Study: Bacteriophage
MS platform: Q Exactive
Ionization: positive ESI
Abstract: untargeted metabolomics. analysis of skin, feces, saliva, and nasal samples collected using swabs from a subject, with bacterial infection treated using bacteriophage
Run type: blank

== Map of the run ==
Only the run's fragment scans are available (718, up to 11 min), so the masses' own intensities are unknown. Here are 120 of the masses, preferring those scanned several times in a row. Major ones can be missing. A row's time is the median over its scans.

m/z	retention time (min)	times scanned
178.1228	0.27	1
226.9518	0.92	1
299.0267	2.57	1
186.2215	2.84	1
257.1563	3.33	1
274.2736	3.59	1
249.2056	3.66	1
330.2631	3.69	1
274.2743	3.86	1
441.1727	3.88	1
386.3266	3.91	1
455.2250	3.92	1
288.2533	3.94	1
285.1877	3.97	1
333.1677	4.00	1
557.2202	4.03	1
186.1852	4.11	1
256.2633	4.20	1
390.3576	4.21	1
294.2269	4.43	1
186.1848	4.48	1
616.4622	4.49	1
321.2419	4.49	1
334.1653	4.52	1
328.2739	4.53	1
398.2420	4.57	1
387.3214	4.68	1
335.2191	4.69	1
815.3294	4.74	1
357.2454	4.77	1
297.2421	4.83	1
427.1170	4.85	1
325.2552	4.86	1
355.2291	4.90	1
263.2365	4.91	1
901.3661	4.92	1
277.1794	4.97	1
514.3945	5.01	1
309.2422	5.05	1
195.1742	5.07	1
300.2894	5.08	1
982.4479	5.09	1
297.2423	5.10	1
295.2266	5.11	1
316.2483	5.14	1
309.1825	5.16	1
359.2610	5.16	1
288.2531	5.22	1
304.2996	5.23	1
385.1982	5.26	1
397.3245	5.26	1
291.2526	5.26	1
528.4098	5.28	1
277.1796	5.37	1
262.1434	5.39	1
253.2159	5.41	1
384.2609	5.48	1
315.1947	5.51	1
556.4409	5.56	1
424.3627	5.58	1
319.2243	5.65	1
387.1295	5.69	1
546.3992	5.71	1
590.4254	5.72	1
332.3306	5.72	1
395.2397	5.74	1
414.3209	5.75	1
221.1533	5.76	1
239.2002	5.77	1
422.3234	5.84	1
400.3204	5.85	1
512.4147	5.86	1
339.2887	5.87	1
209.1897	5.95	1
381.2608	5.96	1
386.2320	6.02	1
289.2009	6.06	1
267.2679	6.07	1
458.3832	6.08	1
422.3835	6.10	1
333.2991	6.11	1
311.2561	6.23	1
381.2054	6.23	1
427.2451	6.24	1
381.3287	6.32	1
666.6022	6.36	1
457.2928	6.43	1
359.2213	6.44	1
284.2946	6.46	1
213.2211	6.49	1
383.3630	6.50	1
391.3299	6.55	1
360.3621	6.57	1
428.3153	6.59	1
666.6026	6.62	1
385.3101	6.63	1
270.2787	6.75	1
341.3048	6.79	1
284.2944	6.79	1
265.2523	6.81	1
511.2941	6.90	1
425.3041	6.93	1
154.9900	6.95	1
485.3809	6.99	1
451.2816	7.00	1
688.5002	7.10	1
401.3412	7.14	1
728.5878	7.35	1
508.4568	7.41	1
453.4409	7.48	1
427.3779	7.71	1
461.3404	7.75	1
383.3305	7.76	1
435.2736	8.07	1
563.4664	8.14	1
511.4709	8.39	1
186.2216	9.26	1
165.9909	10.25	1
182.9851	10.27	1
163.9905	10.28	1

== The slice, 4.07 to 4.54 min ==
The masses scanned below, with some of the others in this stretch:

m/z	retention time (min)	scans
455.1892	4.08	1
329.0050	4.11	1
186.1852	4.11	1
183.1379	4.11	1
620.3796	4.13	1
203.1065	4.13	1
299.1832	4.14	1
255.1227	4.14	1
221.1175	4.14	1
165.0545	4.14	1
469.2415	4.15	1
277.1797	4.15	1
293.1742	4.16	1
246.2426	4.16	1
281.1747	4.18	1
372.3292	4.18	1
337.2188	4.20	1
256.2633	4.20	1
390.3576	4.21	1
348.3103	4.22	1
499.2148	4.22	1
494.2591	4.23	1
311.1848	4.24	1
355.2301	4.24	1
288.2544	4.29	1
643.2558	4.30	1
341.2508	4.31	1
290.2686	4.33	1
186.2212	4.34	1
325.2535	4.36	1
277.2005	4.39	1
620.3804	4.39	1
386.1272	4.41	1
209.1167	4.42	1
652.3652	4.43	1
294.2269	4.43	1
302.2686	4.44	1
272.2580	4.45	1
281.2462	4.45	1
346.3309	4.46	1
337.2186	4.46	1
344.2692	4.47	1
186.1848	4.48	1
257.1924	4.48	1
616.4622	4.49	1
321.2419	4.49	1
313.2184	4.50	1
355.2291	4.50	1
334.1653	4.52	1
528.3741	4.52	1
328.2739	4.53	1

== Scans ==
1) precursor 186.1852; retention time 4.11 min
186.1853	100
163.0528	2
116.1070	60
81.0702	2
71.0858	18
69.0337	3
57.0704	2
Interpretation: Likely formula C11H23NO ([M+H]+, ion C11H24NO+).
Fragment ions: 69.0337 = C4H5O+ | 71.0858 = C5H11+ | 116.1070 = C6H14NO+ (loss of C5H10) | 186.1853 = C11H24NO+ precursor
Ranked candidates for C11H23NO [M+H]+: 4-methyl-N-(2-methylbutyl)pentanamide, CCC(C)CNC(=O)CCC(C)C, p=0.18 | CCC(C)CNC(=O)C(C)C(C)C (in silico), p=0.13 | N-[(2S)-2-methylbutyl]hexanamide, CCCCCC(=O)NCC(C)CC, p=0.11 | N-pentylhexanamide, CCCCCNC(=O)CCCCC, p=0.05 | 3-methyl-N-(2-methylbutyl)pentanamide, CCC(C)CNC(=O)CC(C)CC, p=0.03 | none of these, p=0.50

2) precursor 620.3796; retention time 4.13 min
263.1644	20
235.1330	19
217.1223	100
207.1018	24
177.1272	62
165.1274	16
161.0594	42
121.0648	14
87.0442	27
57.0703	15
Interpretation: Candidate ion formulas, none certain: C34H54NO9+ 0.59. If right, neutral C34H50O9, [M+NH4]+. Assuming C34H54NO9+: assigned ions: 263.1644 C16H23O3+, 235.1330 C14H19O3+, 217.1223 C14H17O2+, 207.1018 C12H15O3+, 177.1272 C12H17O+, 165.1274 C11H17O+, 161.0594 C10H9O2+, 121.0648 C8H9O+, 87.0442 C4H7O2+, 57.0703 C4H9+.

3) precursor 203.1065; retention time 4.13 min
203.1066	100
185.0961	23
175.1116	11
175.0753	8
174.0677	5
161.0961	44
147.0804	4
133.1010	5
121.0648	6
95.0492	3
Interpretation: Ion formula C13H15O2+; adduct and structure open.
Fragment ions: 95.0492 = C6H7O+ | 121.0648 = C8H9O+ (loss of C5H6O) | 133.1010 = C10H13+ (loss of C3H2O2) | 147.0804 = C10H11O+ (loss of C3H4O) | 161.0961 = C11H13O+ (loss of C2H2O) | 174.0677 = C11H10O2+• | 175.0753 = C11H11O2+ (loss of C2H4) | 175.1116 = C12H15O+ (loss of CO) | 185.0961 = C13H13O+ (loss of H2O) | 203.1066 = C13H15O2+ precursor

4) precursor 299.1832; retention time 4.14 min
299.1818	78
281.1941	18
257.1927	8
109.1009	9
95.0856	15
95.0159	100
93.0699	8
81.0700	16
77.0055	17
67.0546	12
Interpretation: Ion formula probably C14H28NaO5+. This ion alone may not settle the call.

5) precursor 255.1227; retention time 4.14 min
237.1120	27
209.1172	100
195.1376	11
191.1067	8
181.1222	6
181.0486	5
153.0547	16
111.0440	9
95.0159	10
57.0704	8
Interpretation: Likely formula C13H18O5 ([M+H]+, ion C13H19O5+).
Fragment ions: 57.0704 = C4H9+ | 111.0440 = C6H7O2+ | 153.0547 = C8H9O3+ | 181.0486 = C9H9O4+ (loss of C4H10O) | 181.1222 = C11H17O2+ (loss of C2H2O3) | 191.1067 = C12H15O2+ (loss of CH2O2 + H2O) | 209.1172 = C12H17O3+ (loss of CH2O2) | 237.1120 = C13H17O4+ (loss of H2O)
Ranked candidates for C13H18O5 [M+H]+: CC(=O)C(CC(=O)O)C1=C(O)CC(C)(C)CC1=O, p=0.26 | CC1(C)CC(=O)C(=C(O)CCCC(=O)O)C(=O)C1, p=0.22 | CC1(C)CC2(C)CC(=O)C1C(C(=O)O)C2C(=O)O, p=0.09 | none of these, p=0.43

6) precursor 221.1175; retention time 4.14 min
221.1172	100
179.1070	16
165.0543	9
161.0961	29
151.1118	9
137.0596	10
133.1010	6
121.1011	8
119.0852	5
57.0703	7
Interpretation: Ion formula C13H17O3+; adduct and structure open.
Fragment ions: 57.0703 = C4H9+ | 119.0852 = C9H11+ | 121.1011 = C9H13+ | 133.1010 = C10H13+ (loss of C3H4O3) | 137.0596 = C8H9O2+ (loss of C5H8O) | 151.1118 = C10H15O+ (loss of C3H2O2) | 161.0961 = C11H13O+ (loss of C2H4O2) | 165.0543 = C9H9O3+ (loss of C4H8) | 179.1070 = C11H15O2+ (loss of C2H2O) | 221.1172 = C13H17O3+ precursor

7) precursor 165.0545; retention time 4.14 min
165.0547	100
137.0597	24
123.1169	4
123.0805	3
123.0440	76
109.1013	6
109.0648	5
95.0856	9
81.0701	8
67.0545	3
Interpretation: Ion formula C9H9O3+; adduct and structure open.
Fragment ions: 67.0545 = C5H7+ (loss of C4H2O3) | 81.0701 = C6H9+ (loss of C3O3) | 109.0648 = C7H9O+ (loss of C2O2) | 123.0440 = C7H7O2+ (loss of C2H2O) | 137.0597 = C8H9O2+ (loss of CO) | 165.0547 = C9H9O3+ precursor

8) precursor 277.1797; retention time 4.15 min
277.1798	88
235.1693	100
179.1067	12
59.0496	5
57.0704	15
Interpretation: Ion formula C17H25O3+; adduct and structure open.
Fragment ions: 57.0704 = C4H9+ | 59.0496 = C3H7O+ | 179.1067 = C11H15O2+ (loss of C6H10O) | 235.1693 = C15H23O2+ (loss of C2H2O) | 277.1798 = C17H25O3+ precursor

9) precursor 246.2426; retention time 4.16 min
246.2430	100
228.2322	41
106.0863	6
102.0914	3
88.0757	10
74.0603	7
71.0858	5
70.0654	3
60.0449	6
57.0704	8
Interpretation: Likely formula C14H31NO2 ([M+H]+, ion C14H32NO2+).
Fragment ions: 57.0704 = C4H9+ | 60.0449 = C2H6NO+ | 70.0654 = C4H8N+ | 71.0858 = C5H11+ | 74.0603 = C3H8NO+ | 88.0757 = C4H10NO+ | 102.0914 = C5H12NO+ | 106.0863 = C4H12NO2+ | 228.2322 = C14H30NO+ (loss of H2O) | 246.2430 = C14H32NO2+ precursor
Ranked candidates for C14H31NO2 [M+H]+: 2-(2-hydroxyethylamino)dodecan-1-ol, CCCCCCCCCCC(CO)NCCO, p=0.34 | 1-(2-hydroxyethylamino)dodecan-2-ol, CCCCCCCCCCC(O)CNCCO, p=0.09 | none of these, p=0.57

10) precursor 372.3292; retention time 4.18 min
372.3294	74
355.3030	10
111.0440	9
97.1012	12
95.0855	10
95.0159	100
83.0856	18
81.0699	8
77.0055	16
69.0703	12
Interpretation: Small ions: 111.0440 C6H7O2+, 97.1012 C7H13+, 95.0855 C7H11+, 83.0856 C6H11+, 81.0699 C6H9+, 69.0703 C5H9+.

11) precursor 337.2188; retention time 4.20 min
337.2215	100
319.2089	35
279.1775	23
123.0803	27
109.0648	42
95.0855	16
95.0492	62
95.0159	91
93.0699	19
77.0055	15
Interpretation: The ion is best explained as C20H33O2S+.
Fragment ions: 77.0055 = C2H5OS+ | 93.0699 = C7H9+ | 95.0159 = C2H7O2S+ | 95.0492 = C6H7O+ | 95.0855 = C7H11+ | 109.0648 = C7H9O+ | 123.0803 = C8H11O+ | 279.1775 = C17H27OS+ (loss of C3H6O) | 319.2089 = C20H31OS+ (loss of H2O) | 337.2215 = C20H33O2S+ precursor

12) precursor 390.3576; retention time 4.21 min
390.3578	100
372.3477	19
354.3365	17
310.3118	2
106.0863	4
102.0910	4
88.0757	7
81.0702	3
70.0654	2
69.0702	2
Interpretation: Ion formula C22H48NO4+; adduct and structure open.
Fragment ions: 69.0702 = C5H9+ | 70.0654 = C4H8N+ | 81.0702 = C6H9+ | 88.0757 = C4H10NO+ | 102.0910 = C5H12NO+ | 106.0863 = C4H12NO2+ | 354.3365 = C22H44NO2+ (loss of 2 H2O) | 372.3477 = C22H46NO3+ (loss of H2O) | 390.3578 = C22H48NO4+ precursor

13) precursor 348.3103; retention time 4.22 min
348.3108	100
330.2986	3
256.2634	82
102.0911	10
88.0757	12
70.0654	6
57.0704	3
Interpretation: Ion formula C19H42NO4+; adduct and structure open.
Fragment ions: 70.0654 = C4H8N+ | 88.0757 = C4H10NO+ | 102.0911 = C5H12NO+ | 256.2634 = C16H34NO+ (loss of C3H8O3) | 348.3108 = C19H42NO4+ precursor

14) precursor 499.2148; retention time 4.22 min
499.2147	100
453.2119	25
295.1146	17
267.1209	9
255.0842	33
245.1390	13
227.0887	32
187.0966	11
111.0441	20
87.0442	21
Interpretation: Small ions: 111.0441 C6H7O2+, 87.0442 C4H7O2+.

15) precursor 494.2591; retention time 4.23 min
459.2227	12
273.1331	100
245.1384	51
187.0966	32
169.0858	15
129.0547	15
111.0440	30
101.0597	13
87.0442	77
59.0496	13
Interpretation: Ion formula probably C22H40NO11+.
Fragment ions: 59.0496 = C3H7O+ | 87.0442 = C4H7O2+ | 101.0597 = C5H9O2+ | 111.0440 = C6H7O2+ | 129.0547 = C6H9O3+ | 169.0858 = C9H13O3+ | 187.0966 = C9H15O4+ | 245.1384 = C12H21O5+ | 273.1331 = C13H21O6+ | 459.2227 = C22H35O10+ (loss of H2O + NH3)

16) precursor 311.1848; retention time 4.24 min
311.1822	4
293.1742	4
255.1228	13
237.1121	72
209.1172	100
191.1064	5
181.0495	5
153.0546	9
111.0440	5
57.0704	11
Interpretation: Likely formula C17H26O5 ([M+H]+, ion C17H27O5+).
Fragment ions: 57.0704 = C4H9+ | 111.0440 = C6H7O2+ | 153.0546 = C8H9O3+ | 181.0495 = C9H9O4+ | 191.1064 = C12H15O2+ | 209.1172 = C12H17O3+ | 237.1121 = C13H17O4+ (loss of C4H10O) | 255.1228 = C13H19O5+ (loss of C4H8) | 293.1742 = C17H25O4+ (loss of H2O) | 311.1822 = C17H27O5+ precursor

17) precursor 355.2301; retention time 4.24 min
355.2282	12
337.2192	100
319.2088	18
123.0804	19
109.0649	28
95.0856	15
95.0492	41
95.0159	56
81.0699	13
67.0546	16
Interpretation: Candidate ion formulas, none certain: C20H35O3S+ 0.70. Assuming C20H35O3S+: assigned product ions: 337.2192 C20H33O2S+, 319.2088 C20H31OS+, 123.0804 C8H11O+, 109.0649 C7H9O+, 95.0856 C7H11+, 95.0492 C6H7O+, 95.0159 C2H7O2S+, 81.0699 C6H9+, 67.0546 C5H7+. Losses from the precursor: H2O to 337.2192, 2 H2O to 319.2088.

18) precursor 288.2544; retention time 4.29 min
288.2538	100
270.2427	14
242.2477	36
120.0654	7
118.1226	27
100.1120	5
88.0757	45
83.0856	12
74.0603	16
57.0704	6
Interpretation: Likely formula C16H33NO3 ([M+H]+, ion C16H34NO3+). Likely class: Carboxylic acids and derivatives.
Fragment ions: 57.0704 = C4H9+ | 74.0603 = C3H8NO+ | 83.0856 = C6H11+ | 88.0757 = C4H10NO+ | 100.1120 = C6H14N+ | 118.1226 = C6H16NO+ | 120.0654 = C4H10NO3+ | 242.2477 = C15H32NO+ (loss of CH2O2) | 270.2427 = C16H32NO2+ (loss of H2O) | 288.2538 = C16H34NO3+ precursor
Ranked candidates for C16H33NO3 [M+H]+: 2-[dodecyl(2-hydroxyethyl)amino]acetic acid, CCCCCCCCCCCCN(CCO)CC(=O)O, p=0.25 | none of these, p=0.75

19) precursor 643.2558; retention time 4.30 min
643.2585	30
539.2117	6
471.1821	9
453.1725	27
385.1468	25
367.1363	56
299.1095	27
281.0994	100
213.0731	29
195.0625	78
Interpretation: Likely CC(O)CC(=O)OC(C)CC(=O)OC(C)CC(=O)OC(C)CC(=O)OC(C)CC(=O)OC(C)CC(=O)OC(C)CC(=O)O (C28H44O15, [M+Na]+).
Fragment ions: 195.0625 = C8H12NaO4+ | 213.0731 = C8H14NaO5+ | 281.0994 = C12H18NaO6+ | 299.1095 = C12H20NaO7+ | 367.1363 = C16H24NaO8+ | 385.1468 = C16H26NaO9+ | 453.1725 = C20H30NaO10+ | 471.1821 = C20H32NaO11+ | 539.2117 = C26H35O12+ | 643.2585 = C28H44NaO15+ precursor
Ranked candidates for C28H44O15 [M+Na]+: CC(O)CC(=O)OC(C)CC(=O)OC(C)CC(=O)OC(C)CC(=O)OC(C)CC(=O)OC(C)CC(=O)OC(C)CC(=O)O, p=0.80 | none of these, p=0.20

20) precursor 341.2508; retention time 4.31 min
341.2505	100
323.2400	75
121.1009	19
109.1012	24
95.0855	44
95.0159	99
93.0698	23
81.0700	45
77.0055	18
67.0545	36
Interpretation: Ion formula probably C19H34NO4+. What was isolated is the M+1 isotope of that ion.

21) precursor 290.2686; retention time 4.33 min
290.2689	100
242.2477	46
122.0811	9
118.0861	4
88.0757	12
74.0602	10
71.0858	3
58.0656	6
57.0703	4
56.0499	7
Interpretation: Ion formula C16H36NO3+; adduct and structure open. Likely class: Organonitrogen compounds.
Fragment ions: 56.0499 = C3H6N+ | 57.0703 = C4H9+ | 58.0656 = C3H8N+ | 71.0858 = C5H11+ | 74.0602 = C3H8NO+ | 88.0757 = C4H10NO+ | 118.0861 = C5H12NO2+ | 122.0811 = C4H12NO3+ | 242.2477 = C15H32NO+ (loss of CH4O2) | 290.2689 = C16H36NO3+ precursor

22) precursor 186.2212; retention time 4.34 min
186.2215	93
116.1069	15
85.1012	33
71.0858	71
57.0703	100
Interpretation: Ion formula C12H28N+; adduct and structure open.
Fragment ions: 57.0703 = C4H9+ | 71.0858 = C5H11+ | 85.1012 = C6H13+ | 186.2215 = C12H28N+ precursor

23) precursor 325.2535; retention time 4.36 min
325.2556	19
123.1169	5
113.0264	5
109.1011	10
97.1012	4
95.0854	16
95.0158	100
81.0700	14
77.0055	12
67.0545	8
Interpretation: Ion formula probably C23H33O+. A better scan would help confirm this. Some main peaks are unassigned, so the spectrum may be mixed.

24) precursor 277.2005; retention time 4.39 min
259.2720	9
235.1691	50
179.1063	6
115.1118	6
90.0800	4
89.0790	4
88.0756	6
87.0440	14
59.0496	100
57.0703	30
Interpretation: Likely formula C14H28O5 ([M+H]+, ion C14H29O5+).
Fragment ions: 57.0703 = C4H9+ | 59.0496 = C3H7O+ | 87.0440 = C4H7O2+ | 115.1118 = C7H15O+ | 179.1063 = C11H15O2+

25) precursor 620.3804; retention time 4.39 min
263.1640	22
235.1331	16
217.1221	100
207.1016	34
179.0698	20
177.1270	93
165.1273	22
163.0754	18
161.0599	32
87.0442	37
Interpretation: Candidate ion formulas, none certain: C34H54NO9+ 0.14. Small ions: 165.1273 C11H17O+, 87.0442 C4H7O2+.

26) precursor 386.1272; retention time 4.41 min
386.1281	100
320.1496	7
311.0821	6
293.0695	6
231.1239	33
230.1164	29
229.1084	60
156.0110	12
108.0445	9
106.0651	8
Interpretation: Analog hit: Sulfapyrazole | Cc1cc(NS(=O)(=O)c2ccc(N)cc2)n(-c2ccccc2)n1 | [M+H]+ | delta +57.0215 | +C2H3NO. That gives C18H19N5O3S ([M+H]+). The formula is firmer than the structure.
Fragment ions: 106.0651 = C7H8N+ | 108.0445 = C6H6NO+ | 156.0110 = C6H6NO2S+ | 229.1084 = C12H13N4O+ | 230.1164 = C12H14N4O+• | 231.1239 = C12H15N4O+ | 293.0695 = C12H13N4O3S+ (loss of C6H7N) | 386.1281 = C18H20N5O3S+ precursor

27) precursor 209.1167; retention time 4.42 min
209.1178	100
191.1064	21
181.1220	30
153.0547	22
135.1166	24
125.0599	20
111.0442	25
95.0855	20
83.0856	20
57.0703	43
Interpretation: Ion formula C12H17O3+; adduct and structure open.
Fragment ions: 57.0703 = C4H9+ | 83.0856 = C6H11+ | 95.0855 = C7H11+ | 111.0442 = C6H7O2+ (loss of C6H10O) | 125.0599 = C7H9O2+ (loss of C5H8O) | 135.1166 = C10H15+ (loss of C2H2O3) | 153.0547 = C8H9O3+ (loss of C4H8) | 181.1220 = C11H17O2+ (loss of CO) | 191.1064 = C12H15O2+ (loss of H2O) | 209.1178 = C12H17O3+ precursor

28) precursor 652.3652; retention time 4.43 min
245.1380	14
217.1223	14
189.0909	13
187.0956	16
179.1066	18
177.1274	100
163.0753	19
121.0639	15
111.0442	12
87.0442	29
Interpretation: Small ions: 111.0442 C6H7O2+, 87.0442 C4H7O2+.

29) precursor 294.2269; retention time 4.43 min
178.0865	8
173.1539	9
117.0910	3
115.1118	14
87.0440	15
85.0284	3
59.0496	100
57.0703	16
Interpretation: Elutes with scan 24, and the two masses fit one molecule, C14H28O5, as [M+H]+ there and [M+NH4]+ here. That would make the ion C14H32NO5+.
Fragment ions: 57.0703 = C4H9+ | 59.0496 = C3H7O+ | 87.0440 = C4H7O2+ | 115.1118 = C7H15O+ | 173.1539 = C10H21O2+

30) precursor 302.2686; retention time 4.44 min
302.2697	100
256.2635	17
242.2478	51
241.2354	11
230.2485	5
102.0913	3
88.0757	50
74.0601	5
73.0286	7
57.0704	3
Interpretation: Ion formula C17H36NO3+; adduct and structure open. Likely class: Carboxylic acids and derivatives.
Fragment ions: 57.0704 = C4H9+ | 73.0286 = C3H5O2+ | 74.0601 = C3H8NO+ | 88.0757 = C4H10NO+ | 102.0913 = C5H12NO+ | 230.2485 = C14H32NO+ (loss of C3H4O2) | 242.2478 = C15H32NO+ (loss of C2H4O2) | 256.2635 = C16H34NO+ (loss of CH2O2) | 302.2697 = C17H36NO3+ precursor

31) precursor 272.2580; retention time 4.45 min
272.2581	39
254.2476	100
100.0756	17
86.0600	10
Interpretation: Ion formula C16H34NO2+; adduct and structure open.
Fragment ions: 86.0600 = C4H8NO+ | 100.0756 = C5H10NO+ | 254.2476 = C16H32NO+ (loss of H2O) | 272.2581 = C16H34NO2+ precursor

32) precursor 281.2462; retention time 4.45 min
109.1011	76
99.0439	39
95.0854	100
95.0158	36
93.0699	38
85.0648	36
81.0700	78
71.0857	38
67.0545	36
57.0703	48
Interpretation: Ion formula C18H33O2+; adduct and structure open.
Fragment ions: 57.0703 = C4H9+ | 67.0545 = C5H7+ | 71.0857 = C5H11+ | 81.0700 = C6H9+ | 85.0648 = C5H9O+ | 93.0699 = C7H9+ | 95.0854 = C7H11+ | 99.0439 = C5H7O2+ | 109.1011 = C8H13+

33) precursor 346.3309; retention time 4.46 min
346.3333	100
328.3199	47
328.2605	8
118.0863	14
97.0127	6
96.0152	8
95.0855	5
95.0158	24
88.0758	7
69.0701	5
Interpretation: Ion formula probably C20H44NO3+.
Fragment ions: 69.0701 = C5H9+ | 88.0758 = C4H10NO+ | 95.0855 = C7H11+ | 118.0863 = C5H12NO2+ | 328.3199 = C20H42NO2+ (loss of H2O) | 346.3333 = C20H44NO3+ precursor
Ranked candidates for C20H43NO3 [M+H]+: 1-[bis(2-hydroxyethyl)amino]hexadecan-2-ol, CCCCCCCCCCCCCCC(O)CN(CCO)CCO, p=0.13 | none of these, p=0.87

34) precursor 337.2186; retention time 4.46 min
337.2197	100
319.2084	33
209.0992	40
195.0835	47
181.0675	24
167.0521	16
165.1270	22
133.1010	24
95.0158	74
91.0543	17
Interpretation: Candidate ion formulas, none certain: C20H33O2S+ 0.90. Assuming C20H33O2S+: fragment formulas: 319.2084 C20H31OS+, 209.0992 C12H17OS+, 195.0835 C11H15OS+, 181.0675 C10H13OS+, 167.0521 C9H11OS+, 165.1270 C11H17O+, 133.1010 C10H13+, 95.0158 C2H7O2S+, 91.0543 C7H7+. Losses from the precursor: H2O to 319.2084.

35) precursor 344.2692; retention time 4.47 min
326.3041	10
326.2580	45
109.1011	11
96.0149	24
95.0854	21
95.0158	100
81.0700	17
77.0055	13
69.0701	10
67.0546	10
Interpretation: Losses from the precursor: H2O to 326.2580. Small ions: 109.1011 C8H13+, 95.0854 C7H11+, 81.0700 C6H9+, 69.0701 C5H9+, 67.0546 C5H7+.

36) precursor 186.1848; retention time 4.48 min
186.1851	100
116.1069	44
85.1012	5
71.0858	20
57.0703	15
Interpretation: Likely formula C11H23NO ([M+H]+, ion C11H24NO+).
Fragment ions: 57.0703 = C4H9+ | 71.0858 = C5H11+ | 85.1012 = C6H13+ | 116.1069 = C6H14NO+ (loss of C5H10) | 186.1851 = C11H24NO+ precursor
Ranked candidates for C11H23NO [M+H]+: 4-methyl-N-(2-methylbutyl)pentanamide, CCC(C)CNC(=O)CCC(C)C, p=0.18 | CCC(C)CNC(=O)C(C)C(C)C (in silico), p=0.13 | N-[(2S)-2-methylbutyl]hexanamide, CCCCCC(=O)NCC(C)CC, p=0.11 | N-pentylhexanamide, CCCCCNC(=O)CCCCC, p=0.05 | 3-methyl-N-(2-methylbutyl)pentanamide, CCC(C)CNC(=O)CC(C)CC, p=0.03 | none of these, p=0.50

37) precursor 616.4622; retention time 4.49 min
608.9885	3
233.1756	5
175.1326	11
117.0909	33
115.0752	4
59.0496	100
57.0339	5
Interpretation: Likely PPG (10), CC(O)COC(C)COC(C)COC(C)COC(C)COC(C)COC(C)COC(C)COC(C)COC(C)CO (C30H62O11, [M+NH4]+).
Fragment ions: 57.0339 = C3H5O+ | 59.0496 = C3H7O+ | 117.0909 = C6H13O2+ | 175.1326 = C9H19O3+ | 233.1756 = C12H25O4+
Ranked candidates for C30H62O11 [M+NH4]+: PPG (10), CC(O)COC(C)COC(C)COC(C)COC(C)COC(C)COC(C)COC(C)COC(C)COC(C)CO, p=0.81 | CC(O)COC(C)COC(C)COC(C)COC(C)COCC(C)OCC(C)OCC(C)OCC(C)OCC(C)O, p=0.06 | none of these, p=0.13

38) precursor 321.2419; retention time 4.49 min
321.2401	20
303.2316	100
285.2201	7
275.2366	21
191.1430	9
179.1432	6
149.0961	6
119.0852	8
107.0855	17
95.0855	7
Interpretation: Tentatively 12,15-Epoxy-13,14-dimethyloctadeca-12,14,16-trienoic acid, CC=Cc1oc(CCCCCCCCCCC(=O)O)c(C)c1C or a related isomer (C20H32O3, [M+H]+).
Fragment ions: 95.0855 = C7H11+ | 107.0855 = C8H11+ | 119.0852 = C9H11+ | 149.0961 = C10H13O+ | 179.1432 = C12H19O+ | 191.1430 = C13H19O+ | 275.2366 = C19H31O+ (loss of CH2O2) | 303.2316 = C20H31O2+ (loss of H2O) | 321.2401 = C20H33O3+ precursor

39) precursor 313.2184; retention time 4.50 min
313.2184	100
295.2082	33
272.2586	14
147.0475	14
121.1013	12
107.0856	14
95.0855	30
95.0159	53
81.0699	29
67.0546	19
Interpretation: Ion formula probably C18H33O2S+.
Fragment ions: 67.0546 = C5H7+ | 81.0699 = C6H9+ | 95.0159 = C2H7O2S+ | 95.0855 = C7H11+ | 107.0856 = C8H11+ | 121.1013 = C9H13+ | 147.0475 = C6H11O2S+ | 295.2082 = C18H31OS+ (loss of H2O) | 313.2184 = C18H33O2S+ precursor

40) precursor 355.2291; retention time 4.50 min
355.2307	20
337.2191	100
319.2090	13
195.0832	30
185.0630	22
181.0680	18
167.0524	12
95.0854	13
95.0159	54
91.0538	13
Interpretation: Candidate ion formulas, none certain: C20H35O3S+ 0.40. Losses from the precursor: H2O to 337.2191, 2 H2O to 319.2090. Small ions: 95.0854 C7H11+, 91.0538 C7H7+.

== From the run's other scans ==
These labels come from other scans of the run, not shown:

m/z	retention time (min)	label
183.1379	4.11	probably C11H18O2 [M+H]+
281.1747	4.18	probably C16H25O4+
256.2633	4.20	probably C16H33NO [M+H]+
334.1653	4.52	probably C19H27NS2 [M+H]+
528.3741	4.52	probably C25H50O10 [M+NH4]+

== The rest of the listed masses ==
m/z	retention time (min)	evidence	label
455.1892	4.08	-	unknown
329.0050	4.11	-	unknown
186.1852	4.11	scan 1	probably C11H23NO [M+H]+
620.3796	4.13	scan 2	unknown
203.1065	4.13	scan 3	C13H15O2+
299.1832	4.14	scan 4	tentatively C14H28NaO5+
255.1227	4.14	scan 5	probably C13H18O5 [M+H]+
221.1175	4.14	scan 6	C13H17O3+
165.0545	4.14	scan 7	C9H9O3+
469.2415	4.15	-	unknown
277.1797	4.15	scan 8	C17H25O3+
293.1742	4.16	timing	probably [M+H-H2O]+ of the molecule that gives 311.1848 (C17H26O5)
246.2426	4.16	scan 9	probably C14H31NO2 [M+H]+
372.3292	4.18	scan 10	unknown
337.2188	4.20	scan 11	C20H33O2S+
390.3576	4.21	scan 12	C22H48NO4+
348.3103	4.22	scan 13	C19H42NO4+
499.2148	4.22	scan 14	unknown
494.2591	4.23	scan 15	tentatively C22H40NO11+
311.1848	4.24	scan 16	probably C17H26O5 [M+H]+
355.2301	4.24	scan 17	unknown
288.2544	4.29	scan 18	probably C16H33NO3 [M+H]+
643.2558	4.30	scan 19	likely CC(O)CC(=O)OC(C)CC(=O)OC(C)CC(=O)OC(C)CC(=O)OC(C)CC(=O)OC(C)CC(=O)OC(C)CC(=O)O, C28H44O15 [M+Na]+, usually a lab contaminant
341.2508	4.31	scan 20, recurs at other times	perhaps an isotope peak of C19H34NO4+ (perhaps background, or a peak's tail)
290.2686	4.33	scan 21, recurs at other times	C16H36NO3+ (perhaps background, or a peak's tail)
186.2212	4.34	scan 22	C12H28N+
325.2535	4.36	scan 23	tentatively C23H33O+ (the spectrum may be mixed)
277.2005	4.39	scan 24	probably C14H28O5 [M+H]+
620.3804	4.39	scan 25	unknown
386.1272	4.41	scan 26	probably C18H19N5O3S [M+H]+
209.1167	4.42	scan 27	C12H17O3+
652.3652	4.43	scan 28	unknown
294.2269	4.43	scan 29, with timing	probably [M+NH4]+ of the molecule that gives 277.2005 (C14H28O5)
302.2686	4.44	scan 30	C17H36NO3+
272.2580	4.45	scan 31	C16H34NO2+
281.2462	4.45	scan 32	C18H33O2+
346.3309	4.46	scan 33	tentatively C20H44NO3+
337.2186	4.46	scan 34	unknown
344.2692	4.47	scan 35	unknown
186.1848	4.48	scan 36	probably C11H23NO [M+H]+
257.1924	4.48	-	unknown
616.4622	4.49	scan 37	likely PPG (10), C30H62O11 [M+NH4]+, usually a lab contaminant
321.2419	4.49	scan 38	tentatively 12,15-Epoxy-13,14-dimethyloctadeca-12,14,16-trienoic acid or an isomer, C20H32O3 [M+H]+
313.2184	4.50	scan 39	tentatively C18H33O2S+
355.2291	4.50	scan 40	unknown
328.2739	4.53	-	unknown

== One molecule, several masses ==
- At 4.24 min, 2 masses probably come from one molecule, C17H26O5: 311.1848 [M+H]+ and 293.1742 [M+H-H2O]+.
- At 4.39 min, 2 masses probably come from one molecule, C14H28O5: 277.2005 [M+H]+ and 294.2269 [M+NH4]+.